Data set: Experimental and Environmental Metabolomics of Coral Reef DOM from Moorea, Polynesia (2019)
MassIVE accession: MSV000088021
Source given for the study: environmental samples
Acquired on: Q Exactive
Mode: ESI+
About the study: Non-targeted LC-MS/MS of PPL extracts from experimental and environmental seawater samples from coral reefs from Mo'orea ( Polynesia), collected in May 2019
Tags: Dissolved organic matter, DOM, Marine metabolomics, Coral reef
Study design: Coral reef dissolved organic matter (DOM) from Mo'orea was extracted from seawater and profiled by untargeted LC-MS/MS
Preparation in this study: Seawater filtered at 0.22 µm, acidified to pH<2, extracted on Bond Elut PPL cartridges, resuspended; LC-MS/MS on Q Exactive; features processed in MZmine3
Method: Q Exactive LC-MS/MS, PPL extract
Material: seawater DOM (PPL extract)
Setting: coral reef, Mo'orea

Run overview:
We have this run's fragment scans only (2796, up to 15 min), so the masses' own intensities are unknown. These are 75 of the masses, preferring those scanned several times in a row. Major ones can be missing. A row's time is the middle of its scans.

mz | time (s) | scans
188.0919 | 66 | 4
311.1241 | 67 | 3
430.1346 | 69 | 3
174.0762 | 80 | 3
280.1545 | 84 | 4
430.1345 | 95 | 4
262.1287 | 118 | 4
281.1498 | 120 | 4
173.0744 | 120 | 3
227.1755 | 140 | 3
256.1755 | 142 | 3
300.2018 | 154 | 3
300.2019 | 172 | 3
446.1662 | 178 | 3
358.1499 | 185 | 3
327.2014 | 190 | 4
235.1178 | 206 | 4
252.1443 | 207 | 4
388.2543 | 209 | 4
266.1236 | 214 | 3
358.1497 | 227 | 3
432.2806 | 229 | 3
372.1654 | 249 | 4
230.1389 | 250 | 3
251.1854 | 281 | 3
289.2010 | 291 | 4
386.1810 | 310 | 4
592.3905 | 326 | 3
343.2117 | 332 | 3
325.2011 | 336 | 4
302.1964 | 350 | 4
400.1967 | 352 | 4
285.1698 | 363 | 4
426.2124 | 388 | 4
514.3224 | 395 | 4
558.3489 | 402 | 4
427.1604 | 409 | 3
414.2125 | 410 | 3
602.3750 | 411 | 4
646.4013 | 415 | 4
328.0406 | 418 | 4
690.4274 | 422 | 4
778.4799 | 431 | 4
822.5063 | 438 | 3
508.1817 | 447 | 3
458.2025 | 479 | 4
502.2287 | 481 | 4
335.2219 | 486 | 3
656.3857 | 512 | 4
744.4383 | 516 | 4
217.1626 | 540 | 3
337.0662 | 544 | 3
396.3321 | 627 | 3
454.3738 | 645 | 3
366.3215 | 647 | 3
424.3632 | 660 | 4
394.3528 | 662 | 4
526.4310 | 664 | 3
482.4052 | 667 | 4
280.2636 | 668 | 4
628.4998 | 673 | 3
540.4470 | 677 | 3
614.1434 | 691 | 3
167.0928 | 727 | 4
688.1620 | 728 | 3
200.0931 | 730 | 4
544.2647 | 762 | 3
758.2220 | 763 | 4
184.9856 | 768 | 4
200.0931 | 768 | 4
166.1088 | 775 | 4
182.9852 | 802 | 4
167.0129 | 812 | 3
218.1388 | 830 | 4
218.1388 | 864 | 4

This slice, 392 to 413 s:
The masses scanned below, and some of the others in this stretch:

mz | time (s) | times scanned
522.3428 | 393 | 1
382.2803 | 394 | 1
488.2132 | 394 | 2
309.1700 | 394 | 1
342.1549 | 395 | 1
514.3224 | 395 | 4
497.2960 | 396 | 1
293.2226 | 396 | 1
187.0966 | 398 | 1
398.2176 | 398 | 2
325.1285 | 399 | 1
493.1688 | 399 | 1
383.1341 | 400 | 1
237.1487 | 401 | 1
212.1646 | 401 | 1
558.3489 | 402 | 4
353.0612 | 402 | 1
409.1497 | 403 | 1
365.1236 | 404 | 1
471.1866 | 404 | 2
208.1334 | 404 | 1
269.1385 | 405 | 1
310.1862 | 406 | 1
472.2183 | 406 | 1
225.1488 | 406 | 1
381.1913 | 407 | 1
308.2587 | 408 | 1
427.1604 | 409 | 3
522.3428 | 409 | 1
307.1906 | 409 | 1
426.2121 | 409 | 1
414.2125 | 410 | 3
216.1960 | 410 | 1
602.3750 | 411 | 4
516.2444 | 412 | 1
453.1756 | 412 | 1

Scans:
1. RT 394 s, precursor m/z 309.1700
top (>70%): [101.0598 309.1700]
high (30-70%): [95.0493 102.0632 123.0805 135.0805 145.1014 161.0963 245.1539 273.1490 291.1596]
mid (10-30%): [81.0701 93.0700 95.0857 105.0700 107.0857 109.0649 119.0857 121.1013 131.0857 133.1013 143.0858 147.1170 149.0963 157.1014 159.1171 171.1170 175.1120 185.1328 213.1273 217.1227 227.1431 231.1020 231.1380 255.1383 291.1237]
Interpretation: Likely formula C17H24O5 ([M+H]+, ion C17H25O5+). Confidence 0.82.
Peak assignments: 81.0701 C6H9+; 93.0700 C7H9+; 95.0493 C6H7O+; 95.0857 C7H11+; 101.0598 C5H9O2+; 105.0700 C8H9+; 107.0857 C8H11+; 109.0649 C7H9O+; 119.0857 C9H11+; 121.1013 C9H13+; 123.0805 C8H11O+; 131.0857 C10H11+; 133.1013 C10H13+; 135.0805 C9H11O+; 143.0858 C11H11+; 145.1014 C11H13+; 147.1170 C11H15+; 149.0963 C10H13O+; 157.1014 C12H13+; 159.1171 C12H15+; 161.0963 C11H13O+; 171.1170 C13H15+; 175.1120 C12H15O+; 185.1328 C14H17+; 213.1273 C15H17O+; 217.1227 C14H17O2+ (C3H8O3 lost); 227.1431 C16H19O+; 231.1020 C14H15O3+; 231.1380 C15H19O2+ (C2H6O3 lost); 245.1539 C16H21O2+ (CH2O2 + H2O lost); 255.1383 C17H19O2+ (3 H2O lost); 273.1490 C17H21O3+ (2 H2O lost); 291.1596 C17H23O4+ (H2O lost); 309.1700 C17H25O5+ precursor

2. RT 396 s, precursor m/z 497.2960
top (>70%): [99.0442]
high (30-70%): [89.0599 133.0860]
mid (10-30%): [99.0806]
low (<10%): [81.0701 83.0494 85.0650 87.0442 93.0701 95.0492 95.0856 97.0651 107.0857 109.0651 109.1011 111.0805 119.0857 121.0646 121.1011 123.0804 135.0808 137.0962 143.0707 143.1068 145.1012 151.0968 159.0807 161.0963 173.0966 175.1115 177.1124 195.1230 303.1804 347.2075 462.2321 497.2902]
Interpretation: Candidate ion formulas, none certain: C23H45O11+ 0.85. Top candidate: [M+H]+ of C23H44O11. Under C23H45O11+: assigned product ions: 177.1124 C8H17O4+, 133.0860 C6H13O3+, 99.0806 C6H11O+, 99.0442 C5H7O2+, 89.0599 C4H9O2+, 87.0442 C4H7O2+, 81.0701 C6H9+.

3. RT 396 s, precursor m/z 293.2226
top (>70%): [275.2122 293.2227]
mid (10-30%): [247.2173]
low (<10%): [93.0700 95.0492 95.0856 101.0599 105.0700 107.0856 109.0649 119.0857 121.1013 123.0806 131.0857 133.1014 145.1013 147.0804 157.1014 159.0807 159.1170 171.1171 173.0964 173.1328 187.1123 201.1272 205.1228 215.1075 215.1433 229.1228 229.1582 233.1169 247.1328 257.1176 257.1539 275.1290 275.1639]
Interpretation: Composition C17H29N2O2+; not identified further. Confidence 1.00.
Peak assignments: 101.0599 C5H9O2+; 119.0857 C9H11+; 247.2173 C16H27N2+ (CH2O2 lost); 275.2122 C17H27N2O+ (H2O lost); 293.2227 C17H29N2O2+ precursor

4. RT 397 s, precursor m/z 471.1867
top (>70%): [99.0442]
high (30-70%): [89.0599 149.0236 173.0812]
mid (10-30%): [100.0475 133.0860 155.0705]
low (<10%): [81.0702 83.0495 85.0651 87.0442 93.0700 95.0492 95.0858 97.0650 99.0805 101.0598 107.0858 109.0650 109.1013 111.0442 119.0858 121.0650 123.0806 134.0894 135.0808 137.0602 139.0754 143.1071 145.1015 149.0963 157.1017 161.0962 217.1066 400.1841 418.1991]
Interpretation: Tentative composition C22H31O11+. Confidence 0.57.
Candidates for C22H30O11 [M+H]+, with the chance of each: 0.13 C=CC(=O)OCCOCC(COCCOC(=O)C=C)(COC(=O)C=C)OCCOC(=O)C=C; 0.06 C=CC(=O)OCCC(COC(=O)C=C)(COC(=O)C=C)OCC(CO)(CO)COC(=O)C=C; 0.06 C=CC(=O)OCC(CO)(CO)COCC(COC(=O)C=C)(COC(=O)C=C)COC(=O)C=C; 0.75 not listed
Peak assignments: 81.0702 C6H9+; 83.0495 C5H7O+; 85.0651 C5H9O+; 87.0442 C4H7O2+; 89.0599 C4H9O2+; 93.0700 C7H9+; 95.0492 C6H7O+; 95.0858 C7H11+; 97.0650 C6H9O+; 99.0442 C5H7O2+; 99.0805 C6H11O+; 101.0598 C5H9O2+; 107.0858 C8H11+; 109.0650 C7H9O+; 109.1013 C8H13+; 111.0442 C6H7O2+; 119.0858 C9H11+; 121.0650 C8H9O+; 123.0806 C8H11O+; 133.0860 C6H13O3+; 135.0808 C9H11O+; 137.0602 C8H9O2+; 139.0754 C8H11O2+; 145.1015 C11H13+; 149.0236 C8H5O3+; 149.0963 C10H13O+; 155.0705 C8H11O3+; 157.1017 C12H13+; 161.0962 C11H13O+; 173.0812 C8H13O4+; 217.1066 C10H17O5+

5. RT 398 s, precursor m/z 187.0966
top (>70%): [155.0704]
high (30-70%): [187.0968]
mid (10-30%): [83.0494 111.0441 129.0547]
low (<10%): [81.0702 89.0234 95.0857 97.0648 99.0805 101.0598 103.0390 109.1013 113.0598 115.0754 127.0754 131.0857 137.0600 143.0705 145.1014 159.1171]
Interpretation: Likely formula C9H14O4 ([M+H]+, ion C9H15O4+). Confidence 0.75.
Peak assignments: 83.0494 C5H7O+; 89.0234 C3H5O3+ (C6H10O lost); 99.0805 C6H11O+ (C3H4O3 lost); 101.0598 C5H9O2+ (C4H6O2 lost); 103.0390 C4H7O3+ (C5H8O lost); 111.0441 C6H7O2+ (C3H8O2 lost); 115.0754 C6H11O2+ (C3H4O2 lost); 127.0754 C7H11O2+ (C2H4O2 lost); 129.0547 C6H9O3+ (C3H6O lost); 155.0704 C8H11O3+ (CH4O lost); 187.0968 C9H15O4+ precursor

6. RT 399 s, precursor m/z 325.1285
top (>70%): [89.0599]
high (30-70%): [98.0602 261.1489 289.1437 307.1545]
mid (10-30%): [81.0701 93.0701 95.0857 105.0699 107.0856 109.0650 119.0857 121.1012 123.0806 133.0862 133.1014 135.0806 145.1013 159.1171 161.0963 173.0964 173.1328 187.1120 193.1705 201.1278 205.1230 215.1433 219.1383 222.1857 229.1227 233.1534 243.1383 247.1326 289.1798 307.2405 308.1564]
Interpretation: Likely formula C16H20O7 ([M+H]+, ion C16H21O7+). Confidence 0.85.
Peak assignments: 81.0701 C6H9+; 89.0599 C4H9O2+; 93.0701 C7H9+; 95.0857 C7H11+; 105.0699 C8H9+; 107.0856 C8H11+; 109.0650 C7H9O+; 119.0857 C9H11+; 121.1012 C9H13+; 123.0806 C8H11O+; 133.0862 C6H13O3+; 133.1014 C10H13+; 135.0806 C9H11O+; 145.1013 C11H13+; 159.1171 C12H15+; 161.0963 C11H13O+; 173.0964 C12H13O+; 173.1328 C13H17+; 187.1120 C13H15O+; 201.1278 C14H17O+; 205.1230 C13H17O2+; 219.1383 C14H19O2+; 229.1227 C15H17O2+ (CH4O5 lost); 247.1326 C15H19O3+ (CH2O4 lost)

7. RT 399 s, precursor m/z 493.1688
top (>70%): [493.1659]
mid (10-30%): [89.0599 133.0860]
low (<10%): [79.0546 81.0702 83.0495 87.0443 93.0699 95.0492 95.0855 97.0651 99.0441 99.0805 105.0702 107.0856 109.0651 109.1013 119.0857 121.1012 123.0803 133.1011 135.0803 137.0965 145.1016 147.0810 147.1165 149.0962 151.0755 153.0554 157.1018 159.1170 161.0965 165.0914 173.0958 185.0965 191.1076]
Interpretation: Likely formula C22H30O11 ([M+Na]+, ion C22H30NaO11+). This ion alone may not settle the call. Confidence 0.71.
Peak assignments: 79.0546 C6H7+; 81.0702 C6H9+; 83.0495 C5H7O+; 87.0443 C4H7O2+; 89.0599 C4H9O2+; 93.0699 C7H9+; 95.0492 C6H7O+; 95.0855 C7H11+; 97.0651 C6H9O+; 99.0441 C5H7O2+; 99.0805 C6H11O+; 105.0702 C8H9+; 107.0856 C8H11+; 109.0651 C7H9O+; 109.1013 C8H13+; 119.0857 C9H11+; 121.1012 C9H13+; 123.0803 C8H11O+; 133.0860 C6H13O3+; 133.1011 C10H13+; 135.0803 C9H11O+; 137.0965 C9H13O+; 145.1016 C11H13+; 147.0810 C10H11O+; 147.1165 C11H15+; 149.0962 C10H13O+; 151.0755 C9H11O2+; 153.0554 C8H9O3+; 157.1018 C12H13+; 159.1170 C12H15+; 161.0965 C11H13O+; 165.0914 C10H13O2+; 173.0958 C12H13O+; 185.0965 C13H13O+; 191.1076 C12H15O2+; 493.1659 C22H30NaO11+ precursor

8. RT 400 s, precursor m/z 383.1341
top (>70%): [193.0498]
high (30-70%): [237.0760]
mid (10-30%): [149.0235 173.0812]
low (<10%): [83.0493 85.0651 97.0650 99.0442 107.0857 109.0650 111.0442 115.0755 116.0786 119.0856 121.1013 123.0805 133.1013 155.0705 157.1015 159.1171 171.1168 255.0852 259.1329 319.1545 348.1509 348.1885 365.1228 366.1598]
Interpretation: Composition C18H23O9+; not identified further. May be an in-source fragment. Confidence 1.00.
Peak assignments: 111.0442 C6H7O2+; 115.0755 C6H11O2+; 149.0235 C8H5O3+; 155.0705 C8H11O3+; 173.0812 C8H13O4+; 193.0498 C10H9O4+; 237.0760 C12H13O5+; 365.1228 C18H21O8+ (H2O lost)

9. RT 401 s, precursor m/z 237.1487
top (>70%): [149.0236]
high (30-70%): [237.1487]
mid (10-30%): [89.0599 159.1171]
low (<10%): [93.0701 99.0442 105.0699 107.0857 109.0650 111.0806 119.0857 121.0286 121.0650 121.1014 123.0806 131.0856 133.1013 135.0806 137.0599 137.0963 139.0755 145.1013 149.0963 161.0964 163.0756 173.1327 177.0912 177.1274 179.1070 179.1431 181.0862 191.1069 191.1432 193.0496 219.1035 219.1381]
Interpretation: Likely formula C14H20O3 ([M+H]+, ion C14H21O3+). Much of the strong signal is not assigned to this ion.

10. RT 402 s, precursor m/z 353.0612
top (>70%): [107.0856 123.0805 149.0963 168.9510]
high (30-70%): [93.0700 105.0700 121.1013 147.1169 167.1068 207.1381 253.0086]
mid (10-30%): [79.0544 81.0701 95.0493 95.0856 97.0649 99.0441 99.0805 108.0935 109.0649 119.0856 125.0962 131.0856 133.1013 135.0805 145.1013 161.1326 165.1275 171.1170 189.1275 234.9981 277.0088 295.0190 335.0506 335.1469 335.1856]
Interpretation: Candidate ion formulas, none certain: C18H18KO3S+ 0.09. Neutral losses: H2O to 335.0506. By mass alone: 149.0963 C10H13O+, 147.1169 C11H15+, 145.1013 C11H13+, 135.0805 C9H11O+, 133.1013 C10H13+, 131.0856 C10H11+, 125.0962 C8H13O+, 123.0805 C8H11O+, 121.1013 C9H13+, 119.0856 C9H11+, 109.0649 C7H9O+, 107.0856 C8H11+, 105.0700 C8H9+, 99.0805 C6H11O+, 99.0441 C5H7O2+, 97.0649 C6H9O+, 95.0856 C7H11+, 95.0493 C6H7O+, 93.0700 C7H9+, 81.0701 C6H9+, 79.0544 C6H7+.

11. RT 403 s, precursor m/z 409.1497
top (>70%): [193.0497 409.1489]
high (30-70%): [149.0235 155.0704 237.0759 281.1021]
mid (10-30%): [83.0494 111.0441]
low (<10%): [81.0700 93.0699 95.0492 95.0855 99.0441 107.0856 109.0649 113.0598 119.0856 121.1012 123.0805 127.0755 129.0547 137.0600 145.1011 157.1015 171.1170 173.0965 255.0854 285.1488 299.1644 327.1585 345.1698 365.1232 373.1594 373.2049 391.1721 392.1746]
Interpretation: Tentatively O=C1CCCCC(=O)OCCOC(=O)c2ccccc2C(=O)OCCOCCO1 or a related isomer (C20H24O9, [M+H]+). Confidence 0.51. Likely class: Carboxylic acids and derivatives.
Candidates for C20H24O9 [M+H]+, with the chance of each: 0.09 O=C1CCCCC(=O)OCCOC(=O)c2ccccc2C(=O)OCCOCCO1; 0.09 O=C1CCCCC(=O)OCCOC(=O)c2cccc(c2)C(=O)OCCOCCO1; 0.82 not listed
Peak assignments: 83.0494 C5H7O+; 111.0441 C6H7O2+; 127.0755 C7H11O2+; 149.0235 C8H5O3+; 155.0704 C8H11O3+; 193.0497 C10H9O4+; 237.0759 C12H13O5+; 281.1021 C14H17O6+; 365.1232 C18H21O8+ (C2H4O lost); 409.1489 C20H25O9+ precursor

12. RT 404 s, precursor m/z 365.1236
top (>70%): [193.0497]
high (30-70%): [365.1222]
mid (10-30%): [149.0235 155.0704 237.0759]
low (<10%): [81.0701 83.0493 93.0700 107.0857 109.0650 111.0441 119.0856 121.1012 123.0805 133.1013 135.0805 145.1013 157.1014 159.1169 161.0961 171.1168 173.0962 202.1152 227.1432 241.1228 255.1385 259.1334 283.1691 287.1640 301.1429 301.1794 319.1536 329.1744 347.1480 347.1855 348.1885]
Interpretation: Tentatively O=C1CCCCC(=O)OCCOC(=O)c2cccc(c2)C(=O)OCCO1 or a related isomer (C18H20O8, [M+H]+). Confidence 0.50.
Candidates for C18H20O8 [M+H]+, with the chance of each: 0.28 O=C1CCCCC(=O)OCCOC(=O)c2cccc(c2)C(=O)OCCO1; 0.04 O=C1CCCCC(=O)OCCOC(=O)c2ccccc2C(=O)OCCO1 (in silico); 0.68 not listed
Peak assignments: 83.0493 C5H7O+; 111.0441 C6H7O2+; 149.0235 C8H5O3+; 155.0704 C8H11O3+; 193.0497 C10H9O4+; 237.0759 C12H13O5+; 365.1222 C18H21O8+ precursor

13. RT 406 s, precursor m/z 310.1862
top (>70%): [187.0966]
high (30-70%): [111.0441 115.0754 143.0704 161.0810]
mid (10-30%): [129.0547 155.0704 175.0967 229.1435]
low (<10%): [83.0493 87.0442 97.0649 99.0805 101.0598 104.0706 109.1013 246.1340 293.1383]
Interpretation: Likely formula C13H24O7 ([M+NH4]+, ion C13H28NO7+). Confidence 0.93.
Candidates for C13H24O7 [M+NH4]+, with the chance of each: 0.12 COC(=O)CCCCC(=O)OCCOCCOCCO (in silico); 0.04 O=C(O)CCCCCC(=O)OCCOCCOCCO (in silico); 0.84 not listed
Peak assignments: 83.0493 C5H7O+; 87.0442 C4H7O2+; 97.0649 C6H9O+; 111.0441 C6H7O2+; 115.0754 C6H11O2+; 129.0547 C6H9O3+; 143.0704 C7H11O3+; 155.0704 C8H11O3+; 161.0810 C7H13O4+; 175.0967 C8H15O4+; 229.1435 C12H21O4+

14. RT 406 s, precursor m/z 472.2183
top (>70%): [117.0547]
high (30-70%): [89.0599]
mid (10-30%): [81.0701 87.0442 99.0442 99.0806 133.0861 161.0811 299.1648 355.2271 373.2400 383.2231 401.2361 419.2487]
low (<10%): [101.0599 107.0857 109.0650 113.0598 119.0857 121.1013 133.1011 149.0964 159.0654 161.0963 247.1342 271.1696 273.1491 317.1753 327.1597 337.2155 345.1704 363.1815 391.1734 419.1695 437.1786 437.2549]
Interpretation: Likely formula C22H30O10 ([M+NH4]+, ion C22H34NO10+). Confidence 0.87.
Peak assignments: 81.0701 C6H9+; 87.0442 C4H7O2+; 89.0599 C4H9O2+; 99.0442 C5H7O2+; 99.0806 C6H11O+; 101.0599 C5H9O2+; 107.0857 C8H11+; 109.0650 C7H9O+; 113.0598 C6H9O2+; 117.0547 C5H9O3+; 119.0857 C9H11+; 121.1013 C9H13+; 133.0861 C6H13O3+; 133.1011 C10H13+; 149.0964 C10H13O+; 159.0654 C7H11O4+; 161.0811 C7H13O4+; 161.0963 C11H13O+; 271.1696 C18H23O2+; 273.1491 C17H21O3+; 299.1648 C19H23O3+; 317.1753 C19H25O4+; 327.1597 C20H23O4+; 345.1704 C20H25O5+; 363.1815 C20H27O6+; 419.1695 C22H27O8+ (2 H2O + NH3 lost)

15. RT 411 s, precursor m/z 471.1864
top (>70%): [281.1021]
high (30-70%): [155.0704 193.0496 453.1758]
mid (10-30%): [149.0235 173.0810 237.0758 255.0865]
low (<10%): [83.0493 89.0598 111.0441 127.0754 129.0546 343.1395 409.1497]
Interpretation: Comes out with scan 7, and the two masses fit one molecule, C22H30O11, as [M+Na]+ there and [M+H]+ here. So this ion is probably C22H31O11+.
Peak assignments: 83.0493 C5H7O+; 111.0441 C6H7O2+; 149.0235 C8H5O3+; 155.0704 C8H11O3+; 173.0810 C8H13O4+; 193.0496 C10H9O4+; 237.0758 C12H13O5+; 255.0865 C12H15O6+; 281.1021 C14H17O6+; 409.1497 C20H25O9+ (C2H6O2 lost); 453.1758 C22H29O10+ (H2O lost)

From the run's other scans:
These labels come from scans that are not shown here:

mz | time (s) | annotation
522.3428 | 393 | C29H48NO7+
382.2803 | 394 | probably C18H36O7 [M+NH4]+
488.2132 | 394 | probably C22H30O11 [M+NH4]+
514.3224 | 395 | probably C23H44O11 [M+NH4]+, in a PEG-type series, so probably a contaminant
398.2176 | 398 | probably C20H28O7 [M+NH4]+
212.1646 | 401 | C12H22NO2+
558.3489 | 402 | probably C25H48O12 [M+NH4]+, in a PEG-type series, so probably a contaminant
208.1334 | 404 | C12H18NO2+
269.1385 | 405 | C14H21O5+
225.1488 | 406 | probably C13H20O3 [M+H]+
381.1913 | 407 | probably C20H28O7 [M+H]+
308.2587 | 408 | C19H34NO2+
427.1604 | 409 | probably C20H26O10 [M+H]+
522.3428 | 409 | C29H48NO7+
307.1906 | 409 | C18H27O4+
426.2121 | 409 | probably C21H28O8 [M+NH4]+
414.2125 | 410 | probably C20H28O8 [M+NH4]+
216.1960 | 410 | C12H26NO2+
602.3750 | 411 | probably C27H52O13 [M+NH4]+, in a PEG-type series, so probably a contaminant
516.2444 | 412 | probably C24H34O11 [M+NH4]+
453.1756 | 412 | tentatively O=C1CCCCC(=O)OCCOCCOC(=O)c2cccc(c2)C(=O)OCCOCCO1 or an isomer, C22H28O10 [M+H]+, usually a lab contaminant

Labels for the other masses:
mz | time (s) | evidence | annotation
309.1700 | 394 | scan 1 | probably C17H24O5 [M+H]+
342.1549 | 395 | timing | probably [M+NH4]+ of the molecule that gives 325.1285 (C16H20O7)
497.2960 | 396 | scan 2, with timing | probably [M+H]+ of the molecule that gives 514.3224 (C23H44O11), in a PEG-type series, so probably a contaminant
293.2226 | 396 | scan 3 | C17H29N2O2+
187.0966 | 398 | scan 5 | probably C9H14O4 [M+H]+
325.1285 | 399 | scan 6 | probably C16H20O7 [M+H]+
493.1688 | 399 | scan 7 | probably C22H30O11 [M+Na]+
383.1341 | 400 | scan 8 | C18H23O9+
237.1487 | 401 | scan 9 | probably C14H20O3 [M+H]+ (the spectrum may be mixed)
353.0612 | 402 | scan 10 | unassigned
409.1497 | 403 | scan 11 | tentatively O=C1CCCCC(=O)OCCOC(=O)c2ccccc2C(=O)OCCOCCO1 or an isomer, C20H24O9 [M+H]+, usually a lab contaminant
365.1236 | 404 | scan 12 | tentatively O=C1CCCCC(=O)OCCOC(=O)c2cccc(c2)C(=O)OCCO1 or an isomer, C18H20O8 [M+H]+, usually a lab contaminant
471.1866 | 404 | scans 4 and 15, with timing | probably [M+H]+ of the molecule that gives 493.1688 (C22H30O11)
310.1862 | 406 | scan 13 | probably C13H24O7 [M+NH4]+
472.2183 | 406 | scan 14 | probably C22H30O10 [M+NH4]+

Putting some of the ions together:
- At 395 s, 2 masses probably come from one molecule, C23H44O11, in a PEG-type series, so probably a contaminant: 514.3224 [M+NH4]+ and 497.2960 [M+H]+.
- At 399 s, 2 masses probably come from one molecule, C16H20O7: 325.1285 [M+H]+ and 342.1549 [M+NH4]+.
- At 399 s, 2 masses probably come from one molecule, C22H30O11: 493.1688 [M+Na]+ and 471.1866 [M+H]+.